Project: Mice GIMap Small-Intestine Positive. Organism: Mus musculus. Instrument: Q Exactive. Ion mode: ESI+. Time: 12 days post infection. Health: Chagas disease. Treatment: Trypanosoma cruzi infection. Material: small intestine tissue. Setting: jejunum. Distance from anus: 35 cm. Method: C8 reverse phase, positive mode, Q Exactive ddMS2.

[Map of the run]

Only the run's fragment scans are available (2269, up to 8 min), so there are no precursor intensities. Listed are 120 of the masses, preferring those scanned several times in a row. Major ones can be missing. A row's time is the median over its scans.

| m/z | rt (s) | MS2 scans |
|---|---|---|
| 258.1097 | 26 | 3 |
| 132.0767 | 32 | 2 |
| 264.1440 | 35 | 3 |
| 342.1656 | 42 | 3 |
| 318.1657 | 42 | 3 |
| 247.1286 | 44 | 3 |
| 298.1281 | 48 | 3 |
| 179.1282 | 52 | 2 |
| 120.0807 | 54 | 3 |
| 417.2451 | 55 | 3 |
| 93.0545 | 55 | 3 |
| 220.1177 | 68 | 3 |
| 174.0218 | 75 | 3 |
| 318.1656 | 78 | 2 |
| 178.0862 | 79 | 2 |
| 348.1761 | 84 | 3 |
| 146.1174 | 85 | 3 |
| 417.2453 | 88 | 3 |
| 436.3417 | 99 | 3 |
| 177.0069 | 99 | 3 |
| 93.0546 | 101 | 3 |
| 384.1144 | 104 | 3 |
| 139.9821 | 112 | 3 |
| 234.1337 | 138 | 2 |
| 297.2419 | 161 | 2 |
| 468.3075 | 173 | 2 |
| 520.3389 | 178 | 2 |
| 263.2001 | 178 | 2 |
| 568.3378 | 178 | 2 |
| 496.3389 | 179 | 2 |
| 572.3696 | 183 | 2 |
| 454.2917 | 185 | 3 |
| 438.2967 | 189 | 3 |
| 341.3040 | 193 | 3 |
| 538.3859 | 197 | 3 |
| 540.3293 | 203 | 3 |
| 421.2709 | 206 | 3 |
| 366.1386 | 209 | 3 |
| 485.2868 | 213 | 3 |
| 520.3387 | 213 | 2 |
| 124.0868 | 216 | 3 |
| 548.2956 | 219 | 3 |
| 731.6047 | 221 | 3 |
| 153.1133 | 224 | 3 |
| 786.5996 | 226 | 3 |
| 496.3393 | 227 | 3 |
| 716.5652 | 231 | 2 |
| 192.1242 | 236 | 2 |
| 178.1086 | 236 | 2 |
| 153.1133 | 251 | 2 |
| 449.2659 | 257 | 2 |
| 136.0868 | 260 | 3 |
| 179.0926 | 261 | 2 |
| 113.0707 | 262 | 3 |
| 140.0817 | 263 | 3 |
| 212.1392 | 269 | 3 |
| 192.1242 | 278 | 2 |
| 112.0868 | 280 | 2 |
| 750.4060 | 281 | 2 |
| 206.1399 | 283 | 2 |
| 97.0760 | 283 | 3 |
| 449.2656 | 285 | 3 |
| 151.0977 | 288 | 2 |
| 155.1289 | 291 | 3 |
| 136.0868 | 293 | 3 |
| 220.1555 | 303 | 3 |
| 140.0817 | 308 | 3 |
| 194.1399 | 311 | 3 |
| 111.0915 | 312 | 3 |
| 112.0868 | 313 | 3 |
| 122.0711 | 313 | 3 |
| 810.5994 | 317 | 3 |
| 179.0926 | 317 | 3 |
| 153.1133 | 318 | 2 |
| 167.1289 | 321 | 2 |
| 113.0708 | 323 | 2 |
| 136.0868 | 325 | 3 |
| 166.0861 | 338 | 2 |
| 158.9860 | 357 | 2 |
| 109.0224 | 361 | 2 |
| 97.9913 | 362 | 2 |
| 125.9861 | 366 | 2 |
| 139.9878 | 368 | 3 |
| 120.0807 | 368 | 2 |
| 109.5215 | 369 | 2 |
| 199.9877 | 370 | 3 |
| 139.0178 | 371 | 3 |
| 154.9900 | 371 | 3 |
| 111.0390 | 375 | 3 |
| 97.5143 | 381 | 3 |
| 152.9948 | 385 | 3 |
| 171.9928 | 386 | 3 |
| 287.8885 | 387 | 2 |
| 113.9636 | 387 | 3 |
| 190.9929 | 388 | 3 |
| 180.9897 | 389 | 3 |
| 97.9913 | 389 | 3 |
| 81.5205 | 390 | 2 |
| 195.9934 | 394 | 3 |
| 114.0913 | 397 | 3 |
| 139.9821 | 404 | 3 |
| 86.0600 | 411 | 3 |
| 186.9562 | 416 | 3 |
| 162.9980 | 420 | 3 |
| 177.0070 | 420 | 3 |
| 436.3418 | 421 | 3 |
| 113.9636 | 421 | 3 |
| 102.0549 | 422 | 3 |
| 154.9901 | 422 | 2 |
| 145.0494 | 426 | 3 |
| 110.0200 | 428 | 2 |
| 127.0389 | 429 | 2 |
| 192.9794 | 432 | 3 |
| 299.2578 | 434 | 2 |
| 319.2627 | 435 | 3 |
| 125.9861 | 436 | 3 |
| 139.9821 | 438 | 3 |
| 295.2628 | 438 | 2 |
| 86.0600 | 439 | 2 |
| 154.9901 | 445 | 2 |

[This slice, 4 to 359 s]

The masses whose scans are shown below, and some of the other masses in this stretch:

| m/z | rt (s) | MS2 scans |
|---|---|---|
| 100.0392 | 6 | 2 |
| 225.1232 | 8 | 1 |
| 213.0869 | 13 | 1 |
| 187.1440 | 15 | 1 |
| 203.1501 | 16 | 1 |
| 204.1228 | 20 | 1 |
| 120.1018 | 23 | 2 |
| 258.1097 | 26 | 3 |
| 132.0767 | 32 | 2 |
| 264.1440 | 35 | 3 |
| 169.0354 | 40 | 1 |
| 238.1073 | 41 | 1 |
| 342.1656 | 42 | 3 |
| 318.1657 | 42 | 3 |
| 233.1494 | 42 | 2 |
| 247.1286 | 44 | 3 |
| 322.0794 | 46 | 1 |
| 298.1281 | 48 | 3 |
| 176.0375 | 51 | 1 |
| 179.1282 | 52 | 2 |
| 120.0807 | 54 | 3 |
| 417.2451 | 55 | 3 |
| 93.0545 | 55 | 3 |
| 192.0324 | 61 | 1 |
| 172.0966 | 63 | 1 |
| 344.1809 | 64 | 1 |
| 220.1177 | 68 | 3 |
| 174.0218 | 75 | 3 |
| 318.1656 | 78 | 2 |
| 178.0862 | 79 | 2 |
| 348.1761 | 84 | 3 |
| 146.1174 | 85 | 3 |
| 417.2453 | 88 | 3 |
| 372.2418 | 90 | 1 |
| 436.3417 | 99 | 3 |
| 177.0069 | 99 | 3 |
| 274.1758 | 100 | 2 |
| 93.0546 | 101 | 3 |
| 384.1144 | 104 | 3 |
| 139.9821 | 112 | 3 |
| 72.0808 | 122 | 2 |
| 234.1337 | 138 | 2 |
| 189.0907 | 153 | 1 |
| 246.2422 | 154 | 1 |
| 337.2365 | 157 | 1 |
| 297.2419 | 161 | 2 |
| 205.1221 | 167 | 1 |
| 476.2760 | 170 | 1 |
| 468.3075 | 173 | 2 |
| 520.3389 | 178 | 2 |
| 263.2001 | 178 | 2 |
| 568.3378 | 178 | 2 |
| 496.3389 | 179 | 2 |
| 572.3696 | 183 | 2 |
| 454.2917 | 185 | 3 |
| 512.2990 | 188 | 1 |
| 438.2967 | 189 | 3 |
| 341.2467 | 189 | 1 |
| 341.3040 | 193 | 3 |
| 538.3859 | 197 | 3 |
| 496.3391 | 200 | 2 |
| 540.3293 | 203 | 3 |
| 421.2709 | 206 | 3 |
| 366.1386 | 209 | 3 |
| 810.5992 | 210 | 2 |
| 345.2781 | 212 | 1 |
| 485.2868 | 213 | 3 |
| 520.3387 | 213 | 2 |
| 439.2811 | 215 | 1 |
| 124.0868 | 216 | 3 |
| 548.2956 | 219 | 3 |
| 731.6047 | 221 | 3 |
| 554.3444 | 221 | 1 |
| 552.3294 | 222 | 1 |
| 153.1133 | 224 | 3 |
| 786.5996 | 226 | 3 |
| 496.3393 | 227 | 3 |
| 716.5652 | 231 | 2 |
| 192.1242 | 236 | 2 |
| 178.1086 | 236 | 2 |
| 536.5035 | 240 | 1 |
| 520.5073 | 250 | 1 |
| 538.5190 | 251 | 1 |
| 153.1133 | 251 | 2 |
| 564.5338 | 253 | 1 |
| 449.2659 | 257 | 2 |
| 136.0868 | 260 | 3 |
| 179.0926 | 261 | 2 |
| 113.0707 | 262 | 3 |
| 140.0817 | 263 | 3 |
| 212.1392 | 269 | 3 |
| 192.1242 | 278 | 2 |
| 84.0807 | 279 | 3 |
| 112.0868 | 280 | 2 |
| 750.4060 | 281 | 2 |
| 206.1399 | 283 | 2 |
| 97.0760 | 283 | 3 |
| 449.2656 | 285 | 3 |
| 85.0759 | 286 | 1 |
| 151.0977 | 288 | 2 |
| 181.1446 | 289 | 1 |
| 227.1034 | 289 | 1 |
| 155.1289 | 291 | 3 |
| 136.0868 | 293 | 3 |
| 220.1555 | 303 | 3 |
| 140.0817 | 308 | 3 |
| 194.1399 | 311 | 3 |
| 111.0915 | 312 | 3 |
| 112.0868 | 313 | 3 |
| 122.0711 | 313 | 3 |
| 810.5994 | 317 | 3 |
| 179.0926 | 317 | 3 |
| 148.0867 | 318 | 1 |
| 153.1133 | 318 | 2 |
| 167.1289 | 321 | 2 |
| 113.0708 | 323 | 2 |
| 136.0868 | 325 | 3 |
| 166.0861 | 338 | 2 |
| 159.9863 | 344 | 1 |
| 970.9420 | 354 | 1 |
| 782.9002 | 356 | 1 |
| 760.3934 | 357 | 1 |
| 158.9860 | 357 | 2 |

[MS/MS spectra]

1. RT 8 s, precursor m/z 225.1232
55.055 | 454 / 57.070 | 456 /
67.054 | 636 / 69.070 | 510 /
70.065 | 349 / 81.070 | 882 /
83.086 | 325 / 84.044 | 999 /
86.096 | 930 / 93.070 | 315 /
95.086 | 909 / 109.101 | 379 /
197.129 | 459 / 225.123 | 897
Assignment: Composition C11H17N2O3+; not identified further. (p = 0.95).
Peak formulas, by exact mass: 55.055 = C4H7+; 57.070 = C4H9+; 67.054 = C5H7+; 69.070 = C5H9+; 70.065 = C4H8N+; 81.070 = C6H9+; 83.086 = C6H11+; 84.044 = C4H6NO+; 86.096 = C5H12N+; 93.070 = C7H9+; 95.086 = C7H11+; 109.101 = C8H13+; 197.129 = C10H17N2O2+ loss of CO; 225.123 = C11H17N2O3+ precursor

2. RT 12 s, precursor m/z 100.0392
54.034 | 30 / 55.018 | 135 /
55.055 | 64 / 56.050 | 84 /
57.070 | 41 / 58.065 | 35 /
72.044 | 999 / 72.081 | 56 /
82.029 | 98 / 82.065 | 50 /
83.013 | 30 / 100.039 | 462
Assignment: Composition C4H6NO2+; not identified further. (p = 1.00).
Peak formulas, by exact mass: 55.018 = C3H3O+ loss of CH3NO; 56.050 = C3H6N+ loss of CO2; 72.044 = C3H6NO+ loss of CO; 82.029 = C4H4NO+ loss of H2O; 100.039 = C4H6NO2+ precursor

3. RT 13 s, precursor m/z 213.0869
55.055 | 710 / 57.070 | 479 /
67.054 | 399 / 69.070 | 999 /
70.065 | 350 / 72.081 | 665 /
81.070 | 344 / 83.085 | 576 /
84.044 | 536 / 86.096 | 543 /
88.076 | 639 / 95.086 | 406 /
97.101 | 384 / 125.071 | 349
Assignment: Ion formula probably C9H13N2O4+. (p = 0.54).
Peak formulas, by exact mass: 55.055 = C4H7+; 57.070 = C4H9+; 67.054 = C5H7+; 69.070 = C5H9+; 70.065 = C4H8N+; 72.081 = C4H10N+; 81.070 = C6H9+; 83.085 = C6H11+; 84.044 = C4H6NO+; 88.076 = C4H10NO+; 95.086 = C7H11+; 97.101 = C7H13+; 125.071 = C6H9N2O+ loss of C3H4O3

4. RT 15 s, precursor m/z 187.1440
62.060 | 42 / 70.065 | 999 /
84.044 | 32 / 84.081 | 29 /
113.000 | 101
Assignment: Composition C9H19N2O2+; not identified further. (p = 0.99).
Peak formulas, by exact mass: 62.060 = C2H8NO+; 70.065 = C4H8N+

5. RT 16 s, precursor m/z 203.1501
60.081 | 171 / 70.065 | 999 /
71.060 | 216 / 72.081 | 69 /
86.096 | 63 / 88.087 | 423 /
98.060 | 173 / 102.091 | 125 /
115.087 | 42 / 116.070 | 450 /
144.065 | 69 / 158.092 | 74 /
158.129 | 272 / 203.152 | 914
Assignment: [M+H]+ of N,N-dimethylarginine (C8H18N4O2); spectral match. CN(C)C(=N)NCCCC(N)C(=O)O Alternative with the same formula: Symmetric dimethylarginine (CN=C(NC)NCCCC(N)C(=O)O). Class: Organic acids and derivatives / Carboxylic acids and derivatives.
Peak formulas, by exact mass: 70.065 = C4H8N+; 71.060 = C3H7N2+; 72.081 = C4H10N+; 88.087 = C3H10N3+; 115.087 = C5H11N2O+ loss of C3H8N2O; 116.070 = C5H10NO2+ loss of C3H9N3; 158.092 = C6H12N3O2+ loss of C2H7N; 158.129 = C7H16N3O+ loss of CH3NO; 203.152 = C8H19N4O2+ precursor

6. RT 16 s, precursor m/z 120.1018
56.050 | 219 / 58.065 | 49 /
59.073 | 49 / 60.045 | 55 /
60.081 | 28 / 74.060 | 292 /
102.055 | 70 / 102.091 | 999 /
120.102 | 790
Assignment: Composition C5H14NO2+; not identified further. (p = 0.99).
Peak formulas, by exact mass: 56.050 = C3H6N+; 58.065 = C3H8N+ loss of C2H6O2; 60.045 = C2H6NO+ loss of C3H8O; 74.060 = C3H8NO+ loss of C2H6O; 102.091 = C5H12NO+ loss of H2O; 120.102 = C5H14NO2+ precursor

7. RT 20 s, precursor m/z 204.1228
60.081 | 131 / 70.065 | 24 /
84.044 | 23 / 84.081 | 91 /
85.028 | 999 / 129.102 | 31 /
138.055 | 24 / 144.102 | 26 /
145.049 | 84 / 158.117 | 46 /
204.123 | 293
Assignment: Composition C9H18NO4+; not identified further. (p = 1.00).
Peak formulas, by exact mass: 60.081 = C3H10N+; 84.081 = C5H10N+; 85.028 = C4H5O2+; 145.049 = C6H9O4+ loss of C3H9N; 158.117 = C8H16NO2+ loss of CH2O2; 204.123 = C9H18NO4+ precursor

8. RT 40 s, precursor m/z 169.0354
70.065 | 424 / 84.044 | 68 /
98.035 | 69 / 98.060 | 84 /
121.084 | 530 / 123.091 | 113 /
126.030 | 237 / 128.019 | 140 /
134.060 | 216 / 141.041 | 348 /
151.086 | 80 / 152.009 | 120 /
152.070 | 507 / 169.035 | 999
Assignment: Ion formula probably C5H5N4O3+.

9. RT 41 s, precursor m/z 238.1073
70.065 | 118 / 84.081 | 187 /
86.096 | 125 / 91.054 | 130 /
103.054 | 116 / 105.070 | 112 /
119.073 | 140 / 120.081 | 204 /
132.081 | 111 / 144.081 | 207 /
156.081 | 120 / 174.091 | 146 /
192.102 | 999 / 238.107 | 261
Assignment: Likely formula C12H15NO4 ([M+H]+, ion C12H16NO4+). (p = 0.91). Class: Carboxylic acids and derivatives.
Ranked candidates for C12H15NO4 [M+H]+: O=CC(CO)NC(Cc1ccccc1)C(=O)O (in silico), p=12%; other, p=88%
Peak formulas, by exact mass: 70.065 = C4H8N+; 84.081 = C5H10N+; 86.096 = C5H12N+; 91.054 = C7H7+; 103.054 = C8H7+; 105.070 = C8H9+; 119.073 = C8H9N+•; 120.081 = C8H10N+; 132.081 = C9H10N+; 144.081 = C10H10N+ loss of C2H6O4; 156.081 = C11H10N+; 174.091 = C11H12NO+ loss of CH2O2 + H2O; 192.102 = C11H14NO2+ loss of CH2O2; 238.107 = C12H16NO4+ precursor

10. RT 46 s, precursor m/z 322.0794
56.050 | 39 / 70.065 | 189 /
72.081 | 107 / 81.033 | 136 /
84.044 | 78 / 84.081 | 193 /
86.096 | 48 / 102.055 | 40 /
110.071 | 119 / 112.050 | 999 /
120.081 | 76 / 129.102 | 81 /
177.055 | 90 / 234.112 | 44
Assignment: Small ions: 129.102 C6H13N2O+, 120.081 C8H10N+, 112.050 C4H6N3O+, 110.071 C5H8N3+, 84.081 C5H10N+, 84.044 C4H6NO+, 81.033 C5H5O+, 72.081 C4H10N+, 70.065 C4H8N+. Possible markers: 84.081 (lysine or pipecolate immonium), 70.065 (proline immonium). Tentative formulas, best first: C10H17N3O7P+, score 0.42.

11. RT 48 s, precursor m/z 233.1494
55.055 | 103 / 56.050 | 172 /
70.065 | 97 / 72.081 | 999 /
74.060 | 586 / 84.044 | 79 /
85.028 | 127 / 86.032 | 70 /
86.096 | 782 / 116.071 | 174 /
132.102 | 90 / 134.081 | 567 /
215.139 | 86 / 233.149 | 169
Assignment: Likely formula C10H20N2O4 ([M+H]+, ion C10H21N2O4+). (p = 0.98). Class: Carboxylic acids and derivatives.
Peak formulas, by exact mass: 55.055 = C4H7+; 56.050 = C3H6N+; 70.065 = C4H8N+; 72.081 = C4H10N+; 74.060 = C3H8NO+; 84.044 = C4H6NO+; 85.028 = C4H5O2+; 86.096 = C5H12N+; 116.071 = C5H10NO2+; 132.102 = C6H14NO2+; 134.081 = C5H12NO3+ loss of C5H9NO; 215.139 = C10H19N2O3+ loss of H2O; 233.149 = C10H21N2O4+ precursor

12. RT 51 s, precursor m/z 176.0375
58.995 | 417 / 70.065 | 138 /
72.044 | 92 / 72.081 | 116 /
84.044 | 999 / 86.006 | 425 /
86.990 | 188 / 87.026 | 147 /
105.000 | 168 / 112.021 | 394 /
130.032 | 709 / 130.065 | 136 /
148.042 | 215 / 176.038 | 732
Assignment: Composition C6H10NO3S+; not identified further. (p = 0.99). Class: Carboxylic acids and derivatives.
Peak formulas, by exact mass: 58.995 = C2H3S+; 70.065 = C4H8N+; 72.044 = C3H6NO+; 72.081 = C4H10N+; 84.044 = C4H6NO+ loss of C2H4O2S; 86.006 = C3H4NS+ loss of C3H6O3; 86.990 = C3H3OS+ loss of C3H7NO2; 87.026 = C4H7S+ loss of C2H3NO3; 105.000 = C3H5O2S+ loss of C3H5NO; 112.021 = C5H6NS+ loss of CH2O2 + H2O; 130.032 = C5H8NOS+ loss of CH2O2; 148.042 = C5H10NO2S+ loss of CO; 176.038 = C6H10NO3S+ precursor

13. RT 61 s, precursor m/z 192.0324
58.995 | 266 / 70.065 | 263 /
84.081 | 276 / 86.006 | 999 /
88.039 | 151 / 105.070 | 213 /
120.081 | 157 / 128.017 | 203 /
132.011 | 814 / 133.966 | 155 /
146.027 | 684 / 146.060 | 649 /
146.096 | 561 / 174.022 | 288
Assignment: Likely formula C6H9NO4S ([M+H]+, ion C6H10NO4S+). (p = 0.93). Class: Carboxylic acids and derivatives.
Ranked candidates for C6H9NO4S [M+H]+: 2-(carboxymethyl)-1,3-thiazolidine-4-carboxylic acid, O=C(O)CC1NC(C(=O)O)CS1, p=39%; 2-methyl-1,3-thiazolidine-2,4-dicarboxylic acid, CC1(C(=O)O)NC(C(=O)O)CS1, p=20%; thiomorpholine-3,5-dicarboxylic acid, O=C(O)C1CSCC(C(=O)O)N1, p=6%; other, p=35%
Peak formulas, by exact mass: 58.995 = C2H3S+; 70.065 = C4H8N+; 84.081 = C5H10N+; 86.006 = C3H4NS+; 88.039 = C3H6NO2+; 128.017 = C5H6NOS+ loss of CH2O2 + H2O; 132.011 = C4H6NO2S+ loss of C2H4O2; 146.027 = C5H8NO2S+ loss of CH2O2; 174.022 = C6H8NO3S+ loss of H2O

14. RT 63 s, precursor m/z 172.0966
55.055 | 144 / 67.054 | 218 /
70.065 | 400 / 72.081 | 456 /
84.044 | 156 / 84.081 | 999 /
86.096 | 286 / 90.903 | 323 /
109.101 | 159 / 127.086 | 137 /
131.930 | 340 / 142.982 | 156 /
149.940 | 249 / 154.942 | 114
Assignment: Composition C8H14NO3+; not identified further. (p = 0.98).
Peak formulas, by exact mass: 55.055 = C4H7+; 67.054 = C5H7+; 70.065 = C4H8N+; 72.081 = C4H10N+; 84.044 = C4H6NO+ loss of C4H8O2; 84.081 = C5H10N+ loss of C3H4O3; 86.096 = C5H12N+ loss of C3H2O3

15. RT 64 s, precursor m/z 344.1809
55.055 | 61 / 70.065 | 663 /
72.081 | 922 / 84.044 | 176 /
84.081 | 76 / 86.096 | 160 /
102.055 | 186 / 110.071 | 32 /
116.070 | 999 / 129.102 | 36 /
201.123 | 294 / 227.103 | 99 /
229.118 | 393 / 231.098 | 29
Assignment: Likely formula C15H25N3O6 ([M+H]+, ion C15H26N3O6+). (p = 1.00). Class: Carboxylic acids and derivatives.
Ranked candidates for C15H25N3O6 [M+H]+: Val-Glu-Pro, CC(C)C(N)C(=O)NC(CCC(=O)O)C(=O)N1CCCC1C(=O)O, p=38%; Glu-Val-Pro, CC(C)C(NC(=O)C(N)CCC(=O)O)C(=O)N1CCCC1C(=O)O, p=11%; other, p=51%
Peak formulas, by exact mass: 55.055 = C4H7+; 70.065 = C4H8N+; 72.081 = C4H10N+; 84.044 = C4H6NO+; 84.081 = C5H10N+; 86.096 = C5H12N+; 102.055 = C4H8NO2+; 116.070 = C5H10NO2+; 201.123 = C9H17N2O3+; 227.103 = C10H15N2O4+; 229.118 = C10H17N2O4+

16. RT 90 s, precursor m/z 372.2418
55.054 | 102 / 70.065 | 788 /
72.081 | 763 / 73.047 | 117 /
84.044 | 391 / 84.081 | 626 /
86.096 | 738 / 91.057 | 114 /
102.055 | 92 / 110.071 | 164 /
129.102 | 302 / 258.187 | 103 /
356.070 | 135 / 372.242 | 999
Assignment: Small ions: 129.102 C6H13N2O+, 110.071 C5H8N3+, 102.055 C4H8NO2+, 86.096 C5H12N+, 84.081 C5H10N+, 84.044 C4H6NO+, 72.081 C4H10N+, 70.065 C4H8N+, 55.054 C4H7+. Possible markers: 110.071 (histidine immonium), 86.096 (leucine or isoleucine immonium), 84.081 (lysine or pipecolate immonium). Tentative formulas, best first: C17H34N5O2S+, score 0.13.

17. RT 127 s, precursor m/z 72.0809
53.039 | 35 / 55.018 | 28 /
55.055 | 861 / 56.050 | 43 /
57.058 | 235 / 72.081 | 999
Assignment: Composition C4H10N+; not identified further. (p = 1.00).
Peak formulas, by exact mass: 55.055 = C4H7+ loss of NH3; 56.050 = C3H6N+ loss of CH4; 72.081 = C4H10N+ precursor

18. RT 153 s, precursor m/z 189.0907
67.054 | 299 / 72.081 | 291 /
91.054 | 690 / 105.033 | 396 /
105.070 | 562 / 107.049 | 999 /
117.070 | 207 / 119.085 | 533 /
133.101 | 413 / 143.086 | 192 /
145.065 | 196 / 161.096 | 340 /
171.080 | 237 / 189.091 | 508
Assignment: Precursor ion composition C12H13O2+; no structure assigned.
Peak formulas, by exact mass: 67.054 = C5H7+; 91.054 = C7H7+ loss of C5H6O2; 105.033 = C7H5O+ loss of C5H8O; 105.070 = C8H9+ loss of C4H4O2; 107.049 = C7H7O+ loss of C5H6O; 117.070 = C9H9+ loss of C3H4O2; 119.085 = C9H11+ loss of C3H2O2; 133.101 = C10H13+ loss of C2O2; 143.086 = C11H11+ loss of CH2O2; 145.065 = C10H9O+ loss of C2H4O; 161.096 = C11H13O+ loss of CO; 171.080 = C12H11O+ loss of H2O; 189.091 = C12H13O2+ precursor

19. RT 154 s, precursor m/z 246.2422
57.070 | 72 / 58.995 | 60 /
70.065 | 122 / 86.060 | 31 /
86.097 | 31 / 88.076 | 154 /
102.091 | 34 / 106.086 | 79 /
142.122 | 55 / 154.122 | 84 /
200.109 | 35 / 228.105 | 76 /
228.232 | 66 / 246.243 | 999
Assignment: Composition C14H32NO2+; not identified further. (p = 1.00).
Peak formulas, by exact mass: 57.070 = C4H9+; 228.232 = C14H30NO+ loss of H2O; 246.243 = C14H32NO2+ precursor

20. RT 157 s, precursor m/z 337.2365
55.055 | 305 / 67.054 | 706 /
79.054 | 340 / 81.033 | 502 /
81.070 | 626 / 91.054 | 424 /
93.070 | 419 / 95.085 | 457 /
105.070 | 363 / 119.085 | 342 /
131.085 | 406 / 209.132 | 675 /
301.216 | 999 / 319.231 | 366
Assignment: Likely formula C20H32O4 ([M+H]+, ion C20H33O4+). (p = 0.80).
Ranked candidates: PGB1, CCCCCC(O)C=CC1=C(CCCCCCC(=O)O)C(=O)CC1 as [M+H]+, p=28%; dinoprost, CCCCCC(O)C=CC1C(O)CC(O)C1CC=CCCCC(=O)O as [M+H-H2O]+, p=27%; CCC(O)C=CC1C(O)CC(O)C1CC=CCCCCCCC(=O)O as [M+H-H2O]+, p=3%; other, p=42%
Peak formulas, by exact mass: 55.055 = C4H7+; 67.054 = C5H7+; 79.054 = C6H7+; 81.033 = C5H5O+; 81.070 = C6H9+; 91.054 = C7H7+; 93.070 = C7H9+; 95.085 = C7H11+; 105.070 = C8H9+; 119.085 = C9H11+; 131.085 = C10H11+; 301.216 = C20H29O2+ loss of 2 H2O

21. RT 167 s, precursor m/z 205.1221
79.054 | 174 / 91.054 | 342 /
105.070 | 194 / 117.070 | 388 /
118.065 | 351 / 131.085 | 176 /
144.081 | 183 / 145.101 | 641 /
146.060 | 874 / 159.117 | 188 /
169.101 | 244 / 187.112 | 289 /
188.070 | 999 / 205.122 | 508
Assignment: Composition C13H17O2+; not identified further. (p = 0.93).
Peak formulas, by exact mass: 79.054 = C6H7+; 91.054 = C7H7+; 105.070 = C8H9+; 117.070 = C9H9+ loss of C4H8O2; 131.085 = C10H11+ loss of C3H6O2; 145.101 = C11H13+ loss of C2H4O2; 159.117 = C12H15+ loss of CH2O2; 169.101 = C13H13+ loss of 2 H2O; 187.112 = C13H15O+ loss of H2O; 205.122 = C13H17O2+ precursor

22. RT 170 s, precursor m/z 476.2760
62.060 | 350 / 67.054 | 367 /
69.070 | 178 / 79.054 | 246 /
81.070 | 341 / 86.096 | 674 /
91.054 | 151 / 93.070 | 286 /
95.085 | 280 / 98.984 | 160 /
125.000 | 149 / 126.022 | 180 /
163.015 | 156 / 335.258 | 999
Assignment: Composition C23H43NO7P+; not identified further. (p = 1.00). Class: Glycerophospholipids.
Peak formulas, by exact mass: 62.060 = C2H8NO+; 67.054 = C5H7+; 69.070 = C5H9+; 79.054 = C6H7+; 81.070 = C6H9+; 86.096 = C5H12N+; 91.054 = C7H7+; 93.070 = C7H9+; 95.085 = C7H11+; 98.984 = H4O4P+; 125.000 = C2H6O4P+; 163.015 = C5H8O4P+; 335.258 = C21H35O3+

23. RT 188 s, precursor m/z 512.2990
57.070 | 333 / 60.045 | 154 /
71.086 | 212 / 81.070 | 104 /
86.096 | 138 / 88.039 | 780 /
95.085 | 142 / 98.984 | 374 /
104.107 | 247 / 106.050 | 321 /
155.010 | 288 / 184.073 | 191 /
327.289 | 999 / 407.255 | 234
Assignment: [M+H]+ of LPS 17:0, C23H46NO9P. (p = 0.91).
Peak formulas, by exact mass: 57.070 = C4H9+; 60.045 = C2H6NO+; 71.086 = C5H11+; 81.070 = C6H9+; 86.096 = C5H12N+; 88.039 = C3H6NO2+; 95.085 = C7H11+; 98.984 = H4O4P+; 104.107 = C5H14NO+; 106.050 = C3H8NO3+; 155.010 = C3H8O5P+; 184.073 = C5H15NO4P+; 327.289 = C20H39O3+; 407.255 = C20H40O6P+

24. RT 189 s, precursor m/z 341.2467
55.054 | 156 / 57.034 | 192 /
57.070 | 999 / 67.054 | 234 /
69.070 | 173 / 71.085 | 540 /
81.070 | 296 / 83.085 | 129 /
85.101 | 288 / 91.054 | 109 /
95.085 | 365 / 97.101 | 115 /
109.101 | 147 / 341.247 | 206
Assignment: Ion formula probably C23H33O2+. (p = 0.57).
Peak formulas, by exact mass: 55.054 = C4H7+; 57.034 = C3H5O+; 57.070 = C4H9+; 67.054 = C5H7+; 69.070 = C5H9+; 71.085 = C5H11+; 81.070 = C6H9+; 83.085 = C6H11+; 85.101 = C6H13+; 91.054 = C7H7+; 95.085 = C7H11+; 97.101 = C7H13+; 109.101 = C8H13+; 341.247 = C23H33O2+ precursor

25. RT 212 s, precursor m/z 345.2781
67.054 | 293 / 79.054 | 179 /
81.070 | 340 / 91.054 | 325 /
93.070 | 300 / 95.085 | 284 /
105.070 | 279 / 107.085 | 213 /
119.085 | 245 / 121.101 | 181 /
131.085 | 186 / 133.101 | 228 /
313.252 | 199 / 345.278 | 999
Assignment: Composition C23H37O2+; not identified further. (p = 1.00).
Peak formulas, by exact mass: 67.054 = C5H7+; 79.054 = C6H7+; 81.070 = C6H9+; 91.054 = C7H7+; 93.070 = C7H9+; 95.085 = C7H11+; 105.070 = C8H9+; 107.085 = C8H11+; 119.085 = C9H11+; 121.101 = C9H13+; 131.085 = C10H11+; 133.101 = C10H13+; 313.252 = C22H33O+ loss of CH4O; 345.278 = C23H37O2+ precursor

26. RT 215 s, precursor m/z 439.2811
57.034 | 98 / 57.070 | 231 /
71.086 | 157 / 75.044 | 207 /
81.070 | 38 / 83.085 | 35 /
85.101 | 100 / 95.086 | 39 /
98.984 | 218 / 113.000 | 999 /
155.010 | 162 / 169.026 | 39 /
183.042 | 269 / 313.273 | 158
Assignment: [M+H]+ of C21H43O7P; a weak lead is CCCCCCCCCCCCCCCC(=O)OCC(O)COP(=O)(O)OCC or something close to it. (p = 0.50). Class: Glycerophospholipids.
Ranked candidates for C21H43O7P [M+H]+: CCCCCCCCCCCCCCCC(=O)OCC(O)COP(=O)(O)OCC, p=44%; CCCCCCCCCCCCCCCC(=O)OCC(O)COP(=O)(OC)OC, p=16%; other, p=40%
Peak formulas, by exact mass: 57.034 = C3H5O+; 57.070 = C4H9+; 71.086 = C5H11+; 75.044 = C3H7O2+; 85.101 = C6H13+; 98.984 = H4O4P+; 113.000 = CH6O4P+; 155.010 = C3H8O5P+; 183.042 = C5H12O5P+; 313.273 = C19H37O3+

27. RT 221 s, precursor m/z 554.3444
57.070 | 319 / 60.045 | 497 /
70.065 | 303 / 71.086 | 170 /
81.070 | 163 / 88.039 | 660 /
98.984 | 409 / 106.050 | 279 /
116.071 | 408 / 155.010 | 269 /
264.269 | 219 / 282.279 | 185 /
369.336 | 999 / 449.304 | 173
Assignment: [M+H]+ of LPS 20:0, C26H52NO9P. (p = 0.91).
Peak formulas, by exact mass: 57.070 = C4H9+; 60.045 = C2H6NO+; 70.065 = C4H8N+; 71.086 = C5H11+; 81.070 = C6H9+; 88.039 = C3H6NO2+; 98.984 = H4O4P+; 106.050 = C3H8NO3+; 116.071 = C5H10NO2+; 155.010 = C3H8O5P+; 264.269 = C18H34N+; 282.279 = C18H36NO+; 369.336 = C23H45O3+; 449.304 = C23H46O6P+

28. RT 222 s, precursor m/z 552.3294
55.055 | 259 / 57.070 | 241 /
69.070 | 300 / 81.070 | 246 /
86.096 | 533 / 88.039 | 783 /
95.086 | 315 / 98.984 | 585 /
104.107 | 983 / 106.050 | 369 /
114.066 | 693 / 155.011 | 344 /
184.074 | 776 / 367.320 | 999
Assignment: Likely formula C26H50NO9P ([M+H]+, ion C26H51NO9P+). (p = 0.88). Class: Glycerophospholipids.
Peak formulas, by exact mass: 55.055 = C4H7+; 57.070 = C4H9+; 69.070 = C5H9+; 81.070 = C6H9+; 86.096 = C5H12N+; 88.039 = C3H6NO2+; 95.086 = C7H11+; 98.984 = H4O4P+; 104.107 = C5H14NO+; 106.050 = C3H8NO3+; 155.011 = C3H8O5P+; 184.074 = C5H15NO4P+; 367.320 = C23H43O3+

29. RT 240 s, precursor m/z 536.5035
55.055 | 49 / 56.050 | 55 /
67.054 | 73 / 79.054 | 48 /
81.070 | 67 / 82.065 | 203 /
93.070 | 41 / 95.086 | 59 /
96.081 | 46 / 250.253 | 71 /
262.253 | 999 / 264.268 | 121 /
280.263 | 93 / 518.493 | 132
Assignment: Composition C34H66NO3+; not identified further. (p = 1.00). Class: Sphingolipids.
Peak formulas, by exact mass: 55.055 = C4H7+; 56.050 = C3H6N+; 67.054 = C5H7+; 79.054 = C6H7+; 81.070 = C6H9+; 82.065 = C5H8N+; 93.070 = C7H9+; 95.086 = C7H11+; 96.081 = C6H10N+; 250.253 = C17H32N+; 262.253 = C18H32N+; 264.268 = C18H34N+; 280.263 = C18H34NO+; 518.493 = C34H64NO2+ loss of H2O

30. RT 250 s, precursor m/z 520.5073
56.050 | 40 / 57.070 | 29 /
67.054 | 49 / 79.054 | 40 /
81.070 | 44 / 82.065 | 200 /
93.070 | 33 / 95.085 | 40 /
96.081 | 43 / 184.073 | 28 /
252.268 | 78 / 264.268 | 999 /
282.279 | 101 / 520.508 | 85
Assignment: Composition C34H66NO2+; not identified further. (p = 1.00). Class: Sphingolipids.
Peak formulas, by exact mass: 67.054 = C5H7+; 79.054 = C6H7+; 81.070 = C6H9+; 82.065 = C5H8N+; 96.081 = C6H10N+; 252.268 = C17H34N+; 264.268 = C18H34N+; 282.279 = C18H36NO+; 520.508 = C34H66NO2+ precursor

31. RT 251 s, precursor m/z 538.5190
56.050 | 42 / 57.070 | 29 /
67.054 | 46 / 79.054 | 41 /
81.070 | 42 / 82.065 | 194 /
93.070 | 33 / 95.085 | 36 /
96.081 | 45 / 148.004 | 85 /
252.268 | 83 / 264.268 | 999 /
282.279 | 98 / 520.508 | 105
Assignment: Lipid: Cer 18:1;O2/16:0 (C34H67NO3, [M+H]+). Double-bond positions are not determined.
Peak formulas, by exact mass: 56.050 = C3H6N+; 67.054 = C5H7+; 79.054 = C6H7+; 81.070 = C6H9+; 82.065 = C5H8N+; 96.081 = C6H10N+; 252.268 = C17H34N+; 264.268 = C18H34N+; 282.279 = C18H36NO+; 520.508 = C34H66NO2+ loss of H2O

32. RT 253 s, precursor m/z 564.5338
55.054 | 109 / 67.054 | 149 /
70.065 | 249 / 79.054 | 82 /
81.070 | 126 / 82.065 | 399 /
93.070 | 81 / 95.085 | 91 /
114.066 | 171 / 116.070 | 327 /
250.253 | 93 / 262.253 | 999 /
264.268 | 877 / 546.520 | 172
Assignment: ceramide; Cer 36:2;O2; C36H69NO3; [M+H]+.
Peak formulas, by exact mass: 55.054 = C4H7+; 67.054 = C5H7+; 70.065 = C4H8N+; 79.054 = C6H7+; 81.070 = C6H9+; 82.065 = C5H8N+; 93.070 = C7H9+; 95.085 = C7H11+; 116.070 = C5H10NO2+; 250.253 = C17H32N+; 262.253 = C18H32N+; 264.268 = C18H34N+

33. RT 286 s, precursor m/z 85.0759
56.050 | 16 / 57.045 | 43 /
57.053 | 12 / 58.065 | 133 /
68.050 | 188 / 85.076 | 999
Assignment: Composition C4H9N2+; not identified further. (p = 0.92).
Peak formulas, by exact mass: 56.050 = C3H6N+ loss of CH3N; 57.045 = C2H5N2+ loss of C2H4; 58.065 = C3H8N+ loss of HCN; 68.050 = C4H6N+ loss of NH3; 85.076 = C4H9N2+ precursor

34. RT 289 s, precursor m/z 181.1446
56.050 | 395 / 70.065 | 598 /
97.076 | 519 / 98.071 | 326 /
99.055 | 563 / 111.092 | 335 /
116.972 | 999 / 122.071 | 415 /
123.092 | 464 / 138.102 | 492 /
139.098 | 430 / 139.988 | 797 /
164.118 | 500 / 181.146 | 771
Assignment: Composition C9H17N4+; not identified further. (p = 0.95).
Peak formulas, by exact mass: 56.050 = C3H6N+; 70.065 = C4H8N+; 97.076 = C5H9N2+ loss of C4H8N2; 98.071 = C4H8N3+ loss of C5H9N; 111.092 = C6H11N2+ loss of C3H6N2; 122.071 = C6H8N3+ loss of C3H9N; 123.092 = C7H11N2+ loss of C2H6N2; 138.102 = C7H12N3+ loss of C2H5N; 139.098 = C6H11N4+ loss of C3H6; 164.118 = C9H14N3+ loss of NH3; 181.146 = C9H17N4+ precursor

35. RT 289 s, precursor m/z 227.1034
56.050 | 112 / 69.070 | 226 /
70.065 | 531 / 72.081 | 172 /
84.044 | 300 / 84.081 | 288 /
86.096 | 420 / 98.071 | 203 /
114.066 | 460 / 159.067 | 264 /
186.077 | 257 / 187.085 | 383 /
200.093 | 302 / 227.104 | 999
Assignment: Ion formula probably C10H15N2O4+. Possibly formed in the source. (p = 0.81).
Peak formulas, by exact mass: 56.050 = C3H6N+; 69.070 = C5H9+; 70.065 = C4H8N+; 72.081 = C4H10N+; 84.044 = C4H6NO+; 84.081 = C5H10N+; 86.096 = C5H12N+; 227.104 = C10H15N2O4+ precursor

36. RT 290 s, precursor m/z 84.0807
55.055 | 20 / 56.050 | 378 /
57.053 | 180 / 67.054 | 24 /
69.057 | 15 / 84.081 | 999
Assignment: Likely formula C5H9N ([M+H]+, ion C5H10N+). (p = 0.74).
Peak formulas, by exact mass: 55.055 = C4H7+ loss of CH3N; 56.050 = C3H6N+ loss of C2H4; 67.054 = C5H7+ loss of NH3; 84.081 = C5H10N+ precursor

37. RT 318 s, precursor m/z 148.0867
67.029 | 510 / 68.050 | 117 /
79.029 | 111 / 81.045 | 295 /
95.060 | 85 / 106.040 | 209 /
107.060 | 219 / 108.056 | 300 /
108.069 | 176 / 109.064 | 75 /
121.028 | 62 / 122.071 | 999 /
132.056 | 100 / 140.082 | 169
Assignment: Ion formula probably C8H10N3+. (p = 0.61).
Peak formulas, by exact mass: 67.029 = C3H3N2+ loss of C5H7N; 68.050 = C4H6N+ loss of C4H4N2; 79.029 = C4H3N2+ loss of C4H7N; 81.045 = C4H5N2+ loss of C4H5N; 95.060 = C5H7N2+ loss of C3H3N; 106.040 = C5H4N3+ loss of C3H6; 107.060 = C6H7N2+ loss of C2H3N; 108.056 = C5H6N3+ loss of C3H4; 108.069 = C6H8N2+•; 122.071 = C6H8N3+ loss of C2H2; 132.056 = C7H6N3+ loss of CH4

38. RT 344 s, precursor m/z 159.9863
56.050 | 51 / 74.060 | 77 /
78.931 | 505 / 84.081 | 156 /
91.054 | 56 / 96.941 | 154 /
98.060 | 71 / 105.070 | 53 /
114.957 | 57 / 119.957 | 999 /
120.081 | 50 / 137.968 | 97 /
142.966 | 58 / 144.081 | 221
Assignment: Unassigned.

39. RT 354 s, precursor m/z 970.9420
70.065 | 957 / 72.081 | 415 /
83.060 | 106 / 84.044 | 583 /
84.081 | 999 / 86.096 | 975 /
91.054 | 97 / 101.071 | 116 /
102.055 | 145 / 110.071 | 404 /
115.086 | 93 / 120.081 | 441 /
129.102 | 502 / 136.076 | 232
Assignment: Small ions: 136.076 C8H10NO+, 129.102 C6H13N2O+, 120.081 C8H10N+, 115.086 C5H11N2O+, 110.071 C5H8N3+, 102.055 C4H8NO2+, 101.071 C4H9N2O+, 91.054 C7H7+, 86.096 C5H12N+, 84.081 C5H10N+, 84.044 C4H6NO+, 83.060 C4H7N2+, 72.081 C4H10N+, 70.065 C4H8N+. Possible markers: 136.076 (tyrosine immonium), 120.081 (phenylalanine immonium), 110.071 (histidine immonium).

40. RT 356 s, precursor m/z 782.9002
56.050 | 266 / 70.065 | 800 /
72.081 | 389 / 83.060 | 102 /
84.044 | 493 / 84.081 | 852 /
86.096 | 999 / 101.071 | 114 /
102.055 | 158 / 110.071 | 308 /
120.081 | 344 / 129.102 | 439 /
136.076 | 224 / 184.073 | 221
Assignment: Small ions: 136.076 C8H10NO+, 129.102 C6H13N2O+, 120.081 C8H10N+, 110.071 C5H8N3+, 102.055 C4H8NO2+, 101.071 C4H9N2O+, 86.096 C5H12N+, 84.081 C5H10N+, 84.044 C4H6NO+, 83.060 C4H7N2+, 72.081 C4H10N+, 70.065 C4H8N+, 56.050 C3H6N+. Possible markers: 136.076 (tyrosine immonium), 120.081 (phenylalanine immonium), 110.071 (histidine immonium).

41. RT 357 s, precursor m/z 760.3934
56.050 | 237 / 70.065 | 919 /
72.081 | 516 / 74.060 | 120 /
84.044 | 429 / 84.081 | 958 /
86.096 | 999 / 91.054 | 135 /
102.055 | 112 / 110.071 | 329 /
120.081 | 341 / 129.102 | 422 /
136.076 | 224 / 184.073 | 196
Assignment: Small ions: 136.076 C8H10NO+, 129.102 C6H13N2O+, 120.081 C8H10N+, 110.071 C5H8N3+, 102.055 C4H8NO2+, 91.054 C7H7+, 86.096 C5H12N+, 84.081 C5H10N+, 84.044 C4H6NO+, 74.060 C3H8NO+, 72.081 C4H10N+, 70.065 C4H8N+, 56.050 C3H6N+. Possible markers: 136.076 (tyrosine immonium), 120.081 (phenylalanine immonium), 110.071 (histidine immonium).

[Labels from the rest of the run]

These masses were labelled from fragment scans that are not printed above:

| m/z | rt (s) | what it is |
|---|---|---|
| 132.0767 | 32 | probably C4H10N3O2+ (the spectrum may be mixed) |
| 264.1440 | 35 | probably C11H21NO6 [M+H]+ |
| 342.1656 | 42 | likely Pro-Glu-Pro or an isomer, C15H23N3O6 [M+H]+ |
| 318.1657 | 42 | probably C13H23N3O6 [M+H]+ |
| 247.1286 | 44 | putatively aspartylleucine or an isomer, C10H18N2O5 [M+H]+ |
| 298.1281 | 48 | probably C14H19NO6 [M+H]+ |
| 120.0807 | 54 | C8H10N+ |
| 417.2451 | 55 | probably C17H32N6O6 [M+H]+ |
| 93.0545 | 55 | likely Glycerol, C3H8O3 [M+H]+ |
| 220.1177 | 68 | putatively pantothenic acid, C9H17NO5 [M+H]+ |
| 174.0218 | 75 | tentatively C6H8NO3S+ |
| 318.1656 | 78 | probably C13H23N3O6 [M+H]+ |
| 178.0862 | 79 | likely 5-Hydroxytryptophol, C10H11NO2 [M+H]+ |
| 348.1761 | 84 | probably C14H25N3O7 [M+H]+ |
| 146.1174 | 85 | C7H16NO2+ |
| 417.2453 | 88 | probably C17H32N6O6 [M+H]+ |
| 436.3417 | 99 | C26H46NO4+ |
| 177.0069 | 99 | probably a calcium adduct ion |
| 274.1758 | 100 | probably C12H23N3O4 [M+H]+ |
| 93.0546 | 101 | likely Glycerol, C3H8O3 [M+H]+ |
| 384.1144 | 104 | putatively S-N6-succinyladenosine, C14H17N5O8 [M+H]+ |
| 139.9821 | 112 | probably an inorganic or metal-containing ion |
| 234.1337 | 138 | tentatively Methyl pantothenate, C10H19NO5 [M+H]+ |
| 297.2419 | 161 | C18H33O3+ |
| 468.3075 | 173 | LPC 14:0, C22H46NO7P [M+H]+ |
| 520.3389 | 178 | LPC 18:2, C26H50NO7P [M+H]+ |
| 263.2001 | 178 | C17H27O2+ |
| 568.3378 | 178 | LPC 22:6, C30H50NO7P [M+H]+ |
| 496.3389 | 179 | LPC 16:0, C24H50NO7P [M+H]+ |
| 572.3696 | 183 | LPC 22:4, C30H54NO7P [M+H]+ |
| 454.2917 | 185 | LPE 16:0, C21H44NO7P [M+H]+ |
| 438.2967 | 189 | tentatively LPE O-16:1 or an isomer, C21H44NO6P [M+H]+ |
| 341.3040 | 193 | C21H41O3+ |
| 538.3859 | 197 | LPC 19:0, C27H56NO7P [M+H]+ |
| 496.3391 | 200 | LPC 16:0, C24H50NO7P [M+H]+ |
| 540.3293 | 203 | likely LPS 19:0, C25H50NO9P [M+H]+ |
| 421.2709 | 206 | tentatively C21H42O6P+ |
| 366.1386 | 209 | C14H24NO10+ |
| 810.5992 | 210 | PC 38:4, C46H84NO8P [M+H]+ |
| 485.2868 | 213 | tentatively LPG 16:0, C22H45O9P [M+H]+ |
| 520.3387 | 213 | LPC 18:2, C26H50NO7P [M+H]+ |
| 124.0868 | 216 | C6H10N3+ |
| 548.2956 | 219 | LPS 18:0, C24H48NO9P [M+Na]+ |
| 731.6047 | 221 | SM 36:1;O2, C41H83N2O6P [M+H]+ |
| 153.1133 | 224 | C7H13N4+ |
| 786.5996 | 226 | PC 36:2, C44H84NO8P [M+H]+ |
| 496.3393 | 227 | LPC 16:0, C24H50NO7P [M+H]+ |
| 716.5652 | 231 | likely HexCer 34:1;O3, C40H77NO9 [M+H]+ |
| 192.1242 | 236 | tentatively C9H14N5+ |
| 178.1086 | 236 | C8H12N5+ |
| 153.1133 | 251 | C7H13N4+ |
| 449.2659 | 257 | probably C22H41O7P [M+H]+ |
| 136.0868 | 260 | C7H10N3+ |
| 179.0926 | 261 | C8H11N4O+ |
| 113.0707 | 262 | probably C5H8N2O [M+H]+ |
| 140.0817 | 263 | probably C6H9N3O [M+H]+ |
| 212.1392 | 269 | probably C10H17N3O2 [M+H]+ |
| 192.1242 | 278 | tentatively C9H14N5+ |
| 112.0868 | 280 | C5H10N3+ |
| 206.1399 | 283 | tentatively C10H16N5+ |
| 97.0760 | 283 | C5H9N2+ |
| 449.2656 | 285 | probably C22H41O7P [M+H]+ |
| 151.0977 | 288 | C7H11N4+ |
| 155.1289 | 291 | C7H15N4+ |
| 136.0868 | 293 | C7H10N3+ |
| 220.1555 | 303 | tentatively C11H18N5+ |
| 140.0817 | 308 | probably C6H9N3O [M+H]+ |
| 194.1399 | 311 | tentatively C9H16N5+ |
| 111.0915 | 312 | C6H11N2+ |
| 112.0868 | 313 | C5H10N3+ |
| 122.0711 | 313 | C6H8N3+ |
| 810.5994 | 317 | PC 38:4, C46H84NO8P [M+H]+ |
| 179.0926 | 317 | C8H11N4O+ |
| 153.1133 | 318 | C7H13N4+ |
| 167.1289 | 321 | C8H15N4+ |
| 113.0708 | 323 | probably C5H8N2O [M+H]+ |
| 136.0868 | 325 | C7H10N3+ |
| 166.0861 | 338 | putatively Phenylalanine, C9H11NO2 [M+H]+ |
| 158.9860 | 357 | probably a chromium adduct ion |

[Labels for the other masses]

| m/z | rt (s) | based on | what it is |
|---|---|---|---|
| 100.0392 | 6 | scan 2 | C4H6NO2+ |
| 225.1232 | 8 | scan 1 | C11H17N2O3+ |
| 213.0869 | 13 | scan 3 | tentatively C9H13N2O4+ |
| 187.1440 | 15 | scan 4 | C9H19N2O2+ |
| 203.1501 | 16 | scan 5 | putatively N,N-dimethylarginine or an isomer, C8H18N4O2 [M+H]+ |
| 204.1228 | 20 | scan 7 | C9H18NO4+ |
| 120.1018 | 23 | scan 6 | C5H14NO2+ |
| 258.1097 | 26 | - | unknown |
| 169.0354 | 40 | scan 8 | tentatively C5H5N4O3+ |
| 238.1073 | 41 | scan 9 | probably C12H15NO4 [M+H]+ |
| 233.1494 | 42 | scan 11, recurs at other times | probably C10H20N2O4 [M+H]+ (perhaps background, or a peak's tail) |
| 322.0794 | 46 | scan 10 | unknown |
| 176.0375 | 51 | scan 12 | C6H10NO3S+ |
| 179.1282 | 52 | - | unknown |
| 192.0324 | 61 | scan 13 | probably C6H9NO4S [M+H]+ |
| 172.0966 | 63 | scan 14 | C8H14NO3+ |
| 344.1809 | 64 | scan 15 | probably C15H25N3O6 [M+H]+ |
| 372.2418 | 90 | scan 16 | unknown |
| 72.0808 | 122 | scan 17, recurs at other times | C4H10N+ (perhaps background, or a peak's tail) |
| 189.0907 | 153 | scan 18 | C12H13O2+ |
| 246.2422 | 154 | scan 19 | C14H32NO2+ |
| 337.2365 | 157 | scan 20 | probably C20H32O4 [M+H]+ |
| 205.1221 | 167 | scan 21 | C13H17O2+ |
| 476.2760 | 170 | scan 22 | C23H43NO7P+ |
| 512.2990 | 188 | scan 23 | LPS 17:0, C23H46NO9P [M+H]+ |
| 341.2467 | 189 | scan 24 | tentatively C23H33O2+ |
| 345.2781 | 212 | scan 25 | C23H37O2+ |
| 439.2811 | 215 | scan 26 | tentatively CCCCCCCCCCCCCCCC(=O)OCC(O)COP(=O)(O)OCC or an isomer, C21H43O7P [M+H]+ |
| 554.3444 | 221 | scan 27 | LPS 20:0, C26H52NO9P [M+H]+ |
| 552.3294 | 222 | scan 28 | probably C26H50NO9P [M+H]+ |
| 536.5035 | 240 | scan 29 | C34H66NO3+ |
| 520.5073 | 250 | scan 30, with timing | probably [M+H-H2O]+ of the molecule that gives 538.5190 (Cer 18:1;O2/16:0) |
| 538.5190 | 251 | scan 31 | Cer 18:1;O2/16:0, C34H67NO3 [M+H]+ |
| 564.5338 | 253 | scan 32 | Cer 36:2;O2, C36H69NO3 [M+H]+ |
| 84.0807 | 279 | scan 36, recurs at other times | probably C5H9N [M+H]+ (perhaps background, or a peak's tail) |
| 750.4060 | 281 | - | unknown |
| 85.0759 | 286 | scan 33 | C4H9N2+ |
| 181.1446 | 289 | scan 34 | C9H17N4+ |
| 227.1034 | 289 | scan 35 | tentatively C10H15N2O4+ |
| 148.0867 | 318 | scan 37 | tentatively C8H10N3+ |
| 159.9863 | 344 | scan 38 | unknown |
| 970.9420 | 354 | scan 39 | unknown |
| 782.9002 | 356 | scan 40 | unknown |
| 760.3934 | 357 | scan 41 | unknown |

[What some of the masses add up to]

- At 251 s, 2 masses probably come from one molecule, Cer 18:1;O2/16:0 (C34H67NO3): 538.5190 [M+H]+ and 520.5073 [M+H-H2O]+.